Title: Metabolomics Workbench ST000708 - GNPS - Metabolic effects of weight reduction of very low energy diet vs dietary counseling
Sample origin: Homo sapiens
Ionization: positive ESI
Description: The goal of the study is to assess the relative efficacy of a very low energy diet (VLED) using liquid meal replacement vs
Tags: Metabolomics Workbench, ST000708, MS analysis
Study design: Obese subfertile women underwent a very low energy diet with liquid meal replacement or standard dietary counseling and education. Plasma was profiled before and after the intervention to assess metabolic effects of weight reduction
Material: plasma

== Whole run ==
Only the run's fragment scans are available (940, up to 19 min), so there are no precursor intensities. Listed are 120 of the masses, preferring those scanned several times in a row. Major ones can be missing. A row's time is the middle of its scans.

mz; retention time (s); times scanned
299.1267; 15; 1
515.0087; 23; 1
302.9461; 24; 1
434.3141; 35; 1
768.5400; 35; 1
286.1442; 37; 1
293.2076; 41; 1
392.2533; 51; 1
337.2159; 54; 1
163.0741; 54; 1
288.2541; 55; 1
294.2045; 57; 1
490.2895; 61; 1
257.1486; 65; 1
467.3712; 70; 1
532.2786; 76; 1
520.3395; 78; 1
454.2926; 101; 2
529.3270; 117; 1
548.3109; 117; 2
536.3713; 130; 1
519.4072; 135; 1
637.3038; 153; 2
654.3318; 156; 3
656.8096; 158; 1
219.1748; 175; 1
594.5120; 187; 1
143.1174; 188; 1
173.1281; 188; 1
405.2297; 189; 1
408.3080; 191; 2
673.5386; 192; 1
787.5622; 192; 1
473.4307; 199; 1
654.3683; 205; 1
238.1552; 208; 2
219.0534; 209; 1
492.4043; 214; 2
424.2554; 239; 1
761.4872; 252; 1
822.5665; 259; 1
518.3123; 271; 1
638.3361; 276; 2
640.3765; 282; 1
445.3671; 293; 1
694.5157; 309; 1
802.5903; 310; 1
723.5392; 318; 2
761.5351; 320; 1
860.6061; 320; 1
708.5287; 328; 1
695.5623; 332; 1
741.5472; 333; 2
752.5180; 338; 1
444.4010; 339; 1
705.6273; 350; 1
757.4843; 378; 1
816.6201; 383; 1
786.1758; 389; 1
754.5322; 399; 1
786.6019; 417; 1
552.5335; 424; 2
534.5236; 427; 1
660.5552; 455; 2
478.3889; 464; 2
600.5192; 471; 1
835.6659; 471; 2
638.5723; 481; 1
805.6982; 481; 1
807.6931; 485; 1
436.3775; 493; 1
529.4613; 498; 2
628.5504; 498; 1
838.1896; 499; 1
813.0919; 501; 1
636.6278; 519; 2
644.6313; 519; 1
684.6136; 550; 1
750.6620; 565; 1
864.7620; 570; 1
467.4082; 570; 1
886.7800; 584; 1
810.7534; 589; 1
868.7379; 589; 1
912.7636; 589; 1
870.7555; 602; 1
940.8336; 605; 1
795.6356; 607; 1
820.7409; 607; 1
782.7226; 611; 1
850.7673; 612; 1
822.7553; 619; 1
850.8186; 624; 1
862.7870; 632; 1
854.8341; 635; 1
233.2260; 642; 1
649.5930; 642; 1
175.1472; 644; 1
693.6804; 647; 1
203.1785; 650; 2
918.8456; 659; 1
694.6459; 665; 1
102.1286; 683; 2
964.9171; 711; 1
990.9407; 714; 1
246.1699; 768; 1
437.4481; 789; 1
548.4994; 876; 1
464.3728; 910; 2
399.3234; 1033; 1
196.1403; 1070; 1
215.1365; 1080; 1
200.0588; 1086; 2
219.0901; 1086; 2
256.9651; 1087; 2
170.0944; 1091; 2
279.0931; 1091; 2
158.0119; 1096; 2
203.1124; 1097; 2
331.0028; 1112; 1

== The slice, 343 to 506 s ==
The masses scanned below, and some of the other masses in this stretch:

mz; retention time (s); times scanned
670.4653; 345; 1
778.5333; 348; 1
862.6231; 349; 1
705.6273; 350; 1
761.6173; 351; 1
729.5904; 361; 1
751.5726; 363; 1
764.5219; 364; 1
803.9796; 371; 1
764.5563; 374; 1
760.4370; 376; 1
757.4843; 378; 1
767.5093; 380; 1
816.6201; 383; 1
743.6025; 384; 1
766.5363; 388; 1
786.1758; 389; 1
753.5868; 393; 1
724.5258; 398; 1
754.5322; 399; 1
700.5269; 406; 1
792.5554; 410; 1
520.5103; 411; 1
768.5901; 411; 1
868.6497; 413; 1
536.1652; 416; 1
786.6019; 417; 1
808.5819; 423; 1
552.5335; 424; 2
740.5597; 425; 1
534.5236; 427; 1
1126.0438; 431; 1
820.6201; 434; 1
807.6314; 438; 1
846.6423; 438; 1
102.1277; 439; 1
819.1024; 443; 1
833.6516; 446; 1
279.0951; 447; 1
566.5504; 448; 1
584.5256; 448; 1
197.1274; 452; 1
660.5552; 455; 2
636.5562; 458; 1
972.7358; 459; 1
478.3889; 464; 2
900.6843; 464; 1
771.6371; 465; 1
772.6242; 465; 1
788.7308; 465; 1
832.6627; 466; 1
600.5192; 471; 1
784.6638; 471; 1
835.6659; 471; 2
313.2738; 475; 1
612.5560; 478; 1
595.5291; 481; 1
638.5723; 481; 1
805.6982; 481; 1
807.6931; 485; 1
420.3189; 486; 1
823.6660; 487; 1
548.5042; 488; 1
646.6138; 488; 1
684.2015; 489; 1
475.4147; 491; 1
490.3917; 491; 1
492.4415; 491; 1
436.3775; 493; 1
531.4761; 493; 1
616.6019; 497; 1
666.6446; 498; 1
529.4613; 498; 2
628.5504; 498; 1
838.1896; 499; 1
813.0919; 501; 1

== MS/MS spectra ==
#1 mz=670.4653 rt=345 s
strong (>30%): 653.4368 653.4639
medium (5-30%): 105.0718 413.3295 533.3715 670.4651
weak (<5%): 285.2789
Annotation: Neutral losses: NH3 to 653.4368. Best ion formula, uncertain: C40H64NO7+. A better scan would help confirm this. (p = 0.67)

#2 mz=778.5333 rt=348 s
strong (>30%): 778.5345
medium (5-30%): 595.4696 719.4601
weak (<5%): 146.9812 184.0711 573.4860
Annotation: Neutral losses: C3H9N to 719.4601. Fragments: 719.4601 C39H69NaO8P+, 146.9812 C2H5NaO4P+. Best ion formula, uncertain: C42H78NNaO8P+. (p = 0.51) Class: Glycerophospholipids.

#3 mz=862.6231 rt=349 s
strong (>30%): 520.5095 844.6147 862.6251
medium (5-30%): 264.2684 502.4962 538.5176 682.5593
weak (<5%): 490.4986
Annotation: Neutral losses: H2O to 844.6147, C12H20O10 to 538.5176. Tentatively the lipid Hex2Cer 34:1;O2 (C46H87NO13, [M+H]+). (p = 0.67)

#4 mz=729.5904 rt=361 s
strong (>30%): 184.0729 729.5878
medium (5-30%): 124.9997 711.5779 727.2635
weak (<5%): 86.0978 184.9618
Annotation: [M+H]+ of SM 36:2;O2, C41H81N2O6P (rule-based lipid annotation). Sum composition; the individual chains are not resolved.

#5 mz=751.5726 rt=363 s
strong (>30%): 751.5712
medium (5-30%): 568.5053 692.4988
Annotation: Elutes with scan 4, and the two masses fit one molecule, C41H81N2O6P, as [M+H]+ there and [M+Na]+ here. Neutral losses: C3H9N to 692.4988. [M+Na]+ of SM 36:2;O2, C41H81N2O6P. (p = 0.96)

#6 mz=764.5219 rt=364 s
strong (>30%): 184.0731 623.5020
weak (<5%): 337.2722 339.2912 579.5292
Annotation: Neutral losses: C2H8NO4P to 623.5020. Ion formula C43H75NO8P+; adduct and structure open.

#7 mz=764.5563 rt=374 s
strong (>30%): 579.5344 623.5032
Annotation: Best ion formula, uncertain: C44H79NO7P+. A better scan would help confirm this. (p = 0.74)

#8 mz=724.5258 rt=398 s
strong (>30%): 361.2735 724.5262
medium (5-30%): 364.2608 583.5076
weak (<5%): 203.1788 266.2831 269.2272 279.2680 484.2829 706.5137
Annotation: Neutral losses: C2H8NO4P to 583.5076. Peaks explained: 583.5076 C39H67O3+, 364.2608 C18H39NO4P+, 361.2735 C23H37O3+. Tentatively the lipid PE O-36:5 (C41H74NO7P, [M+H]+). (p = 0.59)

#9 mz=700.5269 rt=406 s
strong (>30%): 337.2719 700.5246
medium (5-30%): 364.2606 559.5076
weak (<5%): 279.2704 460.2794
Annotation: Neutral losses: C2H8NO4P to 559.5076. Peaks explained: 364.2606 C18H39NO4P+, 337.2719 C21H37O3+. Tentatively the lipid PE O-34:3 (C39H74NO7P, [M+H]+). (p = 0.58)

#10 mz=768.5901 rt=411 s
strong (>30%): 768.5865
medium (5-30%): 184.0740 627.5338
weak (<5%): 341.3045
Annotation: Probably PC O-36:4, C44H82NO7P, as [M+H]+. (p = 0.82)

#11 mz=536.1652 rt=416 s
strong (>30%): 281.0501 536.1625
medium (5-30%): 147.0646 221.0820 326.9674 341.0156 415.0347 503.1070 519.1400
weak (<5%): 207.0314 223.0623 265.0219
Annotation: Reads as siloxane background ion. (p = 0.95)

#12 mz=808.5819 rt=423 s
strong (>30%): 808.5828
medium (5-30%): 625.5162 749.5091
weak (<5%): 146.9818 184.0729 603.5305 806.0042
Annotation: Neutral losses: C3H9N to 749.5091. Best ion formula, uncertain: C44H84NNaO8P+. (p = 0.64) Class: Glycerophospholipids.

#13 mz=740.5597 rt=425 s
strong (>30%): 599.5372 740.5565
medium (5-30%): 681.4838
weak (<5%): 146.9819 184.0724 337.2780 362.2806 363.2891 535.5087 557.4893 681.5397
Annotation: Neutral losses: C3H9N to 681.4838, C2H8NO4P to 599.5372. Best ion formula, uncertain: C42H79NO7P+. (p = 0.86) Class: Glycerophospholipids.

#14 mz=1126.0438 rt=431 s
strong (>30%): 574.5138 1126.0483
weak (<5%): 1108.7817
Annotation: Ion formula C70H138N2NaO6+; adduct and structure open. Another ion of the same compound would help confirm this. Some main peaks are unassigned, so the spectrum may be mixed.

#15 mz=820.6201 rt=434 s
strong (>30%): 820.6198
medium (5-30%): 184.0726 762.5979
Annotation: Likely formula C48H86NO7P ([M+H]+, ion C48H87NO7P+). (p = 0.83) Class: Glycerophospholipids.

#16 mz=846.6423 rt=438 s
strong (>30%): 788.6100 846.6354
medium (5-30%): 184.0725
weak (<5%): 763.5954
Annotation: Fragments: 763.5954 C46H84O6P+, 184.0725 C5H15NO4P+. Likely formula C50H88NO7P ([M+H]+, ion C50H89NO7P+). (p = 0.74)

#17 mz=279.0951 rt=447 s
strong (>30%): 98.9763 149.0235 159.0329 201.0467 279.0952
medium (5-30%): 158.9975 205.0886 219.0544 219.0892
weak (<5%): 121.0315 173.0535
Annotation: Ion formula C18H16OP+; adduct and structure open. Some main peaks are unassigned, so the spectrum may be mixed.

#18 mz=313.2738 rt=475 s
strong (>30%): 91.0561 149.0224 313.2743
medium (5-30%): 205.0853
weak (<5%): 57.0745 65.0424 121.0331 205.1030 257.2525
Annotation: Ion formula C19H37O3+; adduct and structure open. A better scan would help confirm this.

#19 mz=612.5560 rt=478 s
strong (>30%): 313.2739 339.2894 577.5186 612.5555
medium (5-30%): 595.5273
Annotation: [M+NH4]+ of DG 16:0_18:1, C37H70O5 (rule-based lipid annotation).

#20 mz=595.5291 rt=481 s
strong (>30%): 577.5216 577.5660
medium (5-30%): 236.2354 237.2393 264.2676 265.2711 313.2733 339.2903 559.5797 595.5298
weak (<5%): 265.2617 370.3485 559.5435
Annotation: Comes out with scan 19, and together they fit one molecule, C37H70O5, as [M+NH4]+ there and [M+H]+ here. So this ion is probably C37H71O5+.

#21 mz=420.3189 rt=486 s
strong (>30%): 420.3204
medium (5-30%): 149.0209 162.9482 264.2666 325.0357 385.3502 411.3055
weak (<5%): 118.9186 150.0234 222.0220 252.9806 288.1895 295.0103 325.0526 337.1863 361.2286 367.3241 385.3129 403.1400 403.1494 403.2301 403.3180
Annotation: Unknown.

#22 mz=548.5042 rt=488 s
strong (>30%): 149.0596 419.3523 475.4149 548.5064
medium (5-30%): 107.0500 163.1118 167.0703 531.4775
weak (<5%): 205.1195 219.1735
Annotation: Neutral losses: NH3 to 531.4775. [M+NH4]+ of C35H62O3; probably Irganox 1076, CCCCCCCCCCCCCCCCCCOC(=O)CCc1cc(C(C)(C)C)c(O)c(C(C)(C)C)c1 or a near isomer. (p = 0.87). Class: Fatty Acyls.
Possible structures for C35H62O3 [M+NH4]+ (probability):
39% Irganox 1076, CCCCCCCCCCCCCCCCCCOC(=O)CCc1cc(C(C)(C)C)c(O)c(C(C)(C)C)c1
3% octadecyl 3-(2,3-ditert-butyl-4-hydroxyphenyl)propanoate, CCCCCCCCCCCCCCCCCCOC(=O)CCc1ccc(O)c(C(C)(C)C)c1C(C)(C)C
58% none of these

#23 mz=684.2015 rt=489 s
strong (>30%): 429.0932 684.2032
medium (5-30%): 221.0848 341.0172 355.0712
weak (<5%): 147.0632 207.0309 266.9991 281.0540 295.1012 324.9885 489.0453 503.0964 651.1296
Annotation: Reads as siloxane background ion. (p = 0.95)

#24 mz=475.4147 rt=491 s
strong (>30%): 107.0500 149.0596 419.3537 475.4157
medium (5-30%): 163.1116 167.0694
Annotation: Neutral losses: C4H8 to 419.3537. Peaks explained: 419.3537 C27H47O3+, 167.0694 C9H11O3+, 163.1116 C11H15O+, 149.0596 C9H9O2+, 107.0500 C7H7O+. [M+H]+ of C31H54O3; a weak lead is octadecyl 3-(3-tert-butyl-4-hydroxyphenyl)propanoate, CCCCCCCCCCCCCCCCCCOC(=O)CCc1ccc(O)c(C(C)(C)C)c1 or something close to it. (p = 0.58) Class: Fatty Acyls.

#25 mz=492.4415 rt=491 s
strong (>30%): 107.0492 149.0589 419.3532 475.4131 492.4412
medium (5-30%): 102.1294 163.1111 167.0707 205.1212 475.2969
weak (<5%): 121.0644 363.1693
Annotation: Comes out with scan 24, and the two masses fit one molecule, C31H54O3, as [M+H]+ there and [M+NH4]+ here. Neutral losses: NH3 to 475.4131. Peaks explained: 475.4131 C31H55O3+, 419.3532 C27H47O3+, 167.0707 C9H11O3+, 163.1111 C11H15O+, 149.0589 C9H9O2+, 107.0492 C7H7O+. [M+NH4]+ of C31H54O3; a weak lead is octadecyl 3-(3-tert-butyl-4-hydroxyphenyl)propanoate, CCCCCCCCCCCCCCCCCCOC(=O)CCc1ccc(O)c(C(C)(C)C)c1 or something close to it. (p = 0.54)

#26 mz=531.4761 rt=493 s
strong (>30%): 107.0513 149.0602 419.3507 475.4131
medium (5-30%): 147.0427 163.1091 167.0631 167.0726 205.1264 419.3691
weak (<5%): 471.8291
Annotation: Neutral losses: C4H8 to 475.4131. [M+H]+ of C35H62O3; probably Irganox 1076, CCCCCCCCCCCCCCCCCCOC(=O)CCc1cc(C(C)(C)C)c(O)c(C(C)(C)C)c1 or a near isomer. A better scan would help confirm this. (p = 0.74).
Possible structures for C35H62O3 [M+H]+ (probability):
39% Irganox 1076, CCCCCCCCCCCCCCCCCCOC(=O)CCc1cc(C(C)(C)C)c(O)c(C(C)(C)C)c1
6% octadecyl 3-(2,6-ditert-butyl-4-hydroxyphenyl)propanoate, CCCCCCCCCCCCCCCCCCOC(=O)CCc1c(C(C)(C)C)cc(O)cc1C(C)(C)C
55% none of these

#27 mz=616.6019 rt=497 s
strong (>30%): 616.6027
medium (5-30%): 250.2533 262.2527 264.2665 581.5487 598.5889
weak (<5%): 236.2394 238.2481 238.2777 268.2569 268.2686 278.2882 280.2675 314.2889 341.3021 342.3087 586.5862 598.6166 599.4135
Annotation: Neutral losses: H2O to 598.5889. Tentatively the lipid Cer 41:2;O2 (C41H79NO3, [M+H-H2O]+). A better scan would help confirm this. (p = 0.61)

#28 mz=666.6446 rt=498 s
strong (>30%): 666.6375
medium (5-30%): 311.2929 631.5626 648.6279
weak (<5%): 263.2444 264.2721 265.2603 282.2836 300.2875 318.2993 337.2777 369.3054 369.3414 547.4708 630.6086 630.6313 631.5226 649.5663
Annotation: Probably Cer 42:1;O3, C42H83NO4, as [M+H]+. A better scan would help confirm this. (p = 0.70)

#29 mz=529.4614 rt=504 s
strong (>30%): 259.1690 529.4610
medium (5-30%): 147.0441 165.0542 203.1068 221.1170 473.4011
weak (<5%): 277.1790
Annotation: Neutral losses: C4H8 to 473.4011. [M+H]+ of C35H60O3; a weak lead is CCCCCCCCCCCCCCCCCCOC(=O)C=Cc1cc(C(C)(C)C)c(O)c(C(C)(C)C)c1 or something close to it. (p = 0.69) Class: Fatty Acyls.

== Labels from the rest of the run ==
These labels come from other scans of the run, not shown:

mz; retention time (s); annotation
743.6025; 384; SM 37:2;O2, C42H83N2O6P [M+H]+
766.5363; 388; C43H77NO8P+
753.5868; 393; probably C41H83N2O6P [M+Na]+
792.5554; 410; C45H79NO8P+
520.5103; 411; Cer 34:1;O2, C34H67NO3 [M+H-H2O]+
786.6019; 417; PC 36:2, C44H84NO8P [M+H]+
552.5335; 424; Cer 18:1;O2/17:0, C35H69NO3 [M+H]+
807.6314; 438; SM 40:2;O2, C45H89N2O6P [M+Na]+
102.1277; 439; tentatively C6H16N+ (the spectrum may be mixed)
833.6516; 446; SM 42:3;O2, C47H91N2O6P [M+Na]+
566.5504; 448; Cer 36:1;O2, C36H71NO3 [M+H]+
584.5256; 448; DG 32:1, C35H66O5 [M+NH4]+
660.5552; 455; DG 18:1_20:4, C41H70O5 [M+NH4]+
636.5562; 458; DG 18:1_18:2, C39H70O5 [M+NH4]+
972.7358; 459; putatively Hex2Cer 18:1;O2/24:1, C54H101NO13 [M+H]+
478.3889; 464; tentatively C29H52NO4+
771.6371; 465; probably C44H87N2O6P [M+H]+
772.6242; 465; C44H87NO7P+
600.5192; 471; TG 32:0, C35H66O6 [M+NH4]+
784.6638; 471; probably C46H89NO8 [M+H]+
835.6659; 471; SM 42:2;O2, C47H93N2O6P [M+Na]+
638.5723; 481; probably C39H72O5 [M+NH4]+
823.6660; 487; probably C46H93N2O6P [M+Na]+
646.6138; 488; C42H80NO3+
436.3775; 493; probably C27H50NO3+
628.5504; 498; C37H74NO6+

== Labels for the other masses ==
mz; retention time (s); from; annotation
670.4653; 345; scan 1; tentatively C40H64NO7+
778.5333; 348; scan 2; tentatively C42H78NNaO8P+
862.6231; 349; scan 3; tentatively Hex2Cer 34:1;O2, C46H87NO13 [M+H]+
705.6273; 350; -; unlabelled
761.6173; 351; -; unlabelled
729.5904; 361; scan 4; SM 36:2;O2, C41H81N2O6P [M+H]+
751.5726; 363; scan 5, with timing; probably [M+Na]+ of the molecule that gives 729.5904 (SM 36:2;O2)
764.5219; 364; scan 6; probably C43H75NO8P+
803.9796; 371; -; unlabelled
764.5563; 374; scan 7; tentatively C44H79NO7P+
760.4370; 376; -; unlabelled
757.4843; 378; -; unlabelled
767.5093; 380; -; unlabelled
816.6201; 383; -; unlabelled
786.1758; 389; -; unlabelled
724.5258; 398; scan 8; tentatively PE O-36:5, C41H74NO7P [M+H]+
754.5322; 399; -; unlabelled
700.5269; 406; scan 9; tentatively PE O-34:3, C39H74NO7P [M+H]+
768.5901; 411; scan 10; likely PC O-36:4, C44H82NO7P [M+H]+
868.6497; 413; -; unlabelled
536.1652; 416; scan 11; probably a siloxane background ion
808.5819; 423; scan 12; tentatively C44H84NNaO8P+
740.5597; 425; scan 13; tentatively C42H79NO7P+
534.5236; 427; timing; probably [M+H-H2O]+ of the molecule that gives 552.5335 (Cer 18:1;O2/17:0)
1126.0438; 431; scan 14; probably C70H138N2NaO6+ (the spectrum may be mixed)
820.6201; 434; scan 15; probably C48H86NO7P [M+H]+
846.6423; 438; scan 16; probably C50H88NO7P [M+H]+
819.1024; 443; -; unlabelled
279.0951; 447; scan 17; probably C18H16OP+ (the spectrum may be mixed)
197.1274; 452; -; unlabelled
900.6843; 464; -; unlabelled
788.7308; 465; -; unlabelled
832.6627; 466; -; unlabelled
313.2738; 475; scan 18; probably C19H37O3+
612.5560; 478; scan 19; DG 16:0_18:1, C37H70O5 [M+NH4]+
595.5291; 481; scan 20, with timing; probably [M+H]+ of the molecule that gives 612.5560 (DG 16:0_18:1)
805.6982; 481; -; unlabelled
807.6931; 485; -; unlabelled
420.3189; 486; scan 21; unlabelled
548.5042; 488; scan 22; likely Irganox 1076 or an isomer, C35H62O3 [M+NH4]+, usually a lab contaminant
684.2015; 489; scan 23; probably a siloxane background ion
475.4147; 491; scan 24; tentatively octadecyl 3-(3-tert-butyl-4-hydroxyphenyl)propanoate or an isomer, C31H54O3 [M+H]+, usually a lab contaminant
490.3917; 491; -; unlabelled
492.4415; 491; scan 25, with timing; probably [M+NH4]+ of the molecule that gives 475.4147 (C31H54O3), usually a lab contaminant
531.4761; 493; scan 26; likely Irganox 1076 or an isomer, C35H62O3 [M+H]+, usually a lab contaminant
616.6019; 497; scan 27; tentatively Cer 41:2;O2, C41H79NO3 [M+H-H2O]+
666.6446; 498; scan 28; likely Cer 42:1;O3, C42H83NO4 [M+H]+
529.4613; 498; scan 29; tentatively CCCCCCCCCCCCCCCCCCOC(=O)C=Cc1cc(C(C)(C)C)c(O)c(C(C)(C)C)c1 or an isomer, C35H60O3 [M+H]+, usually a lab contaminant
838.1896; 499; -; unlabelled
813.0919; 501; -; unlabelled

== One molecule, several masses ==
- At 361 s, 2 masses probably come from one molecule, SM 36:2;O2 (C41H81N2O6P): 729.5904 [M+H]+ and 751.5726 [M+Na]+.
- At 424 s, 2 masses probably come from one molecule, Cer 18:1;O2/17:0 (C35H69NO3): 552.5335 [M+H]+ and 534.5236 [M+H-H2O]+.
- At 478 s, 2 masses probably come from one molecule, DG 16:0_18:1 (C37H70O5): 612.5560 [M+NH4]+ and 595.5291 [M+H]+.
- At 491 s, 2 masses probably come from one molecule, tentatively octadecyl 3-(3-tert-butyl-4-hydroxyphenyl)propanoate or an isomer (C31H54O3), usually a lab contaminant: 475.4147 [M+H]+ and 492.4415 [M+NH4]+.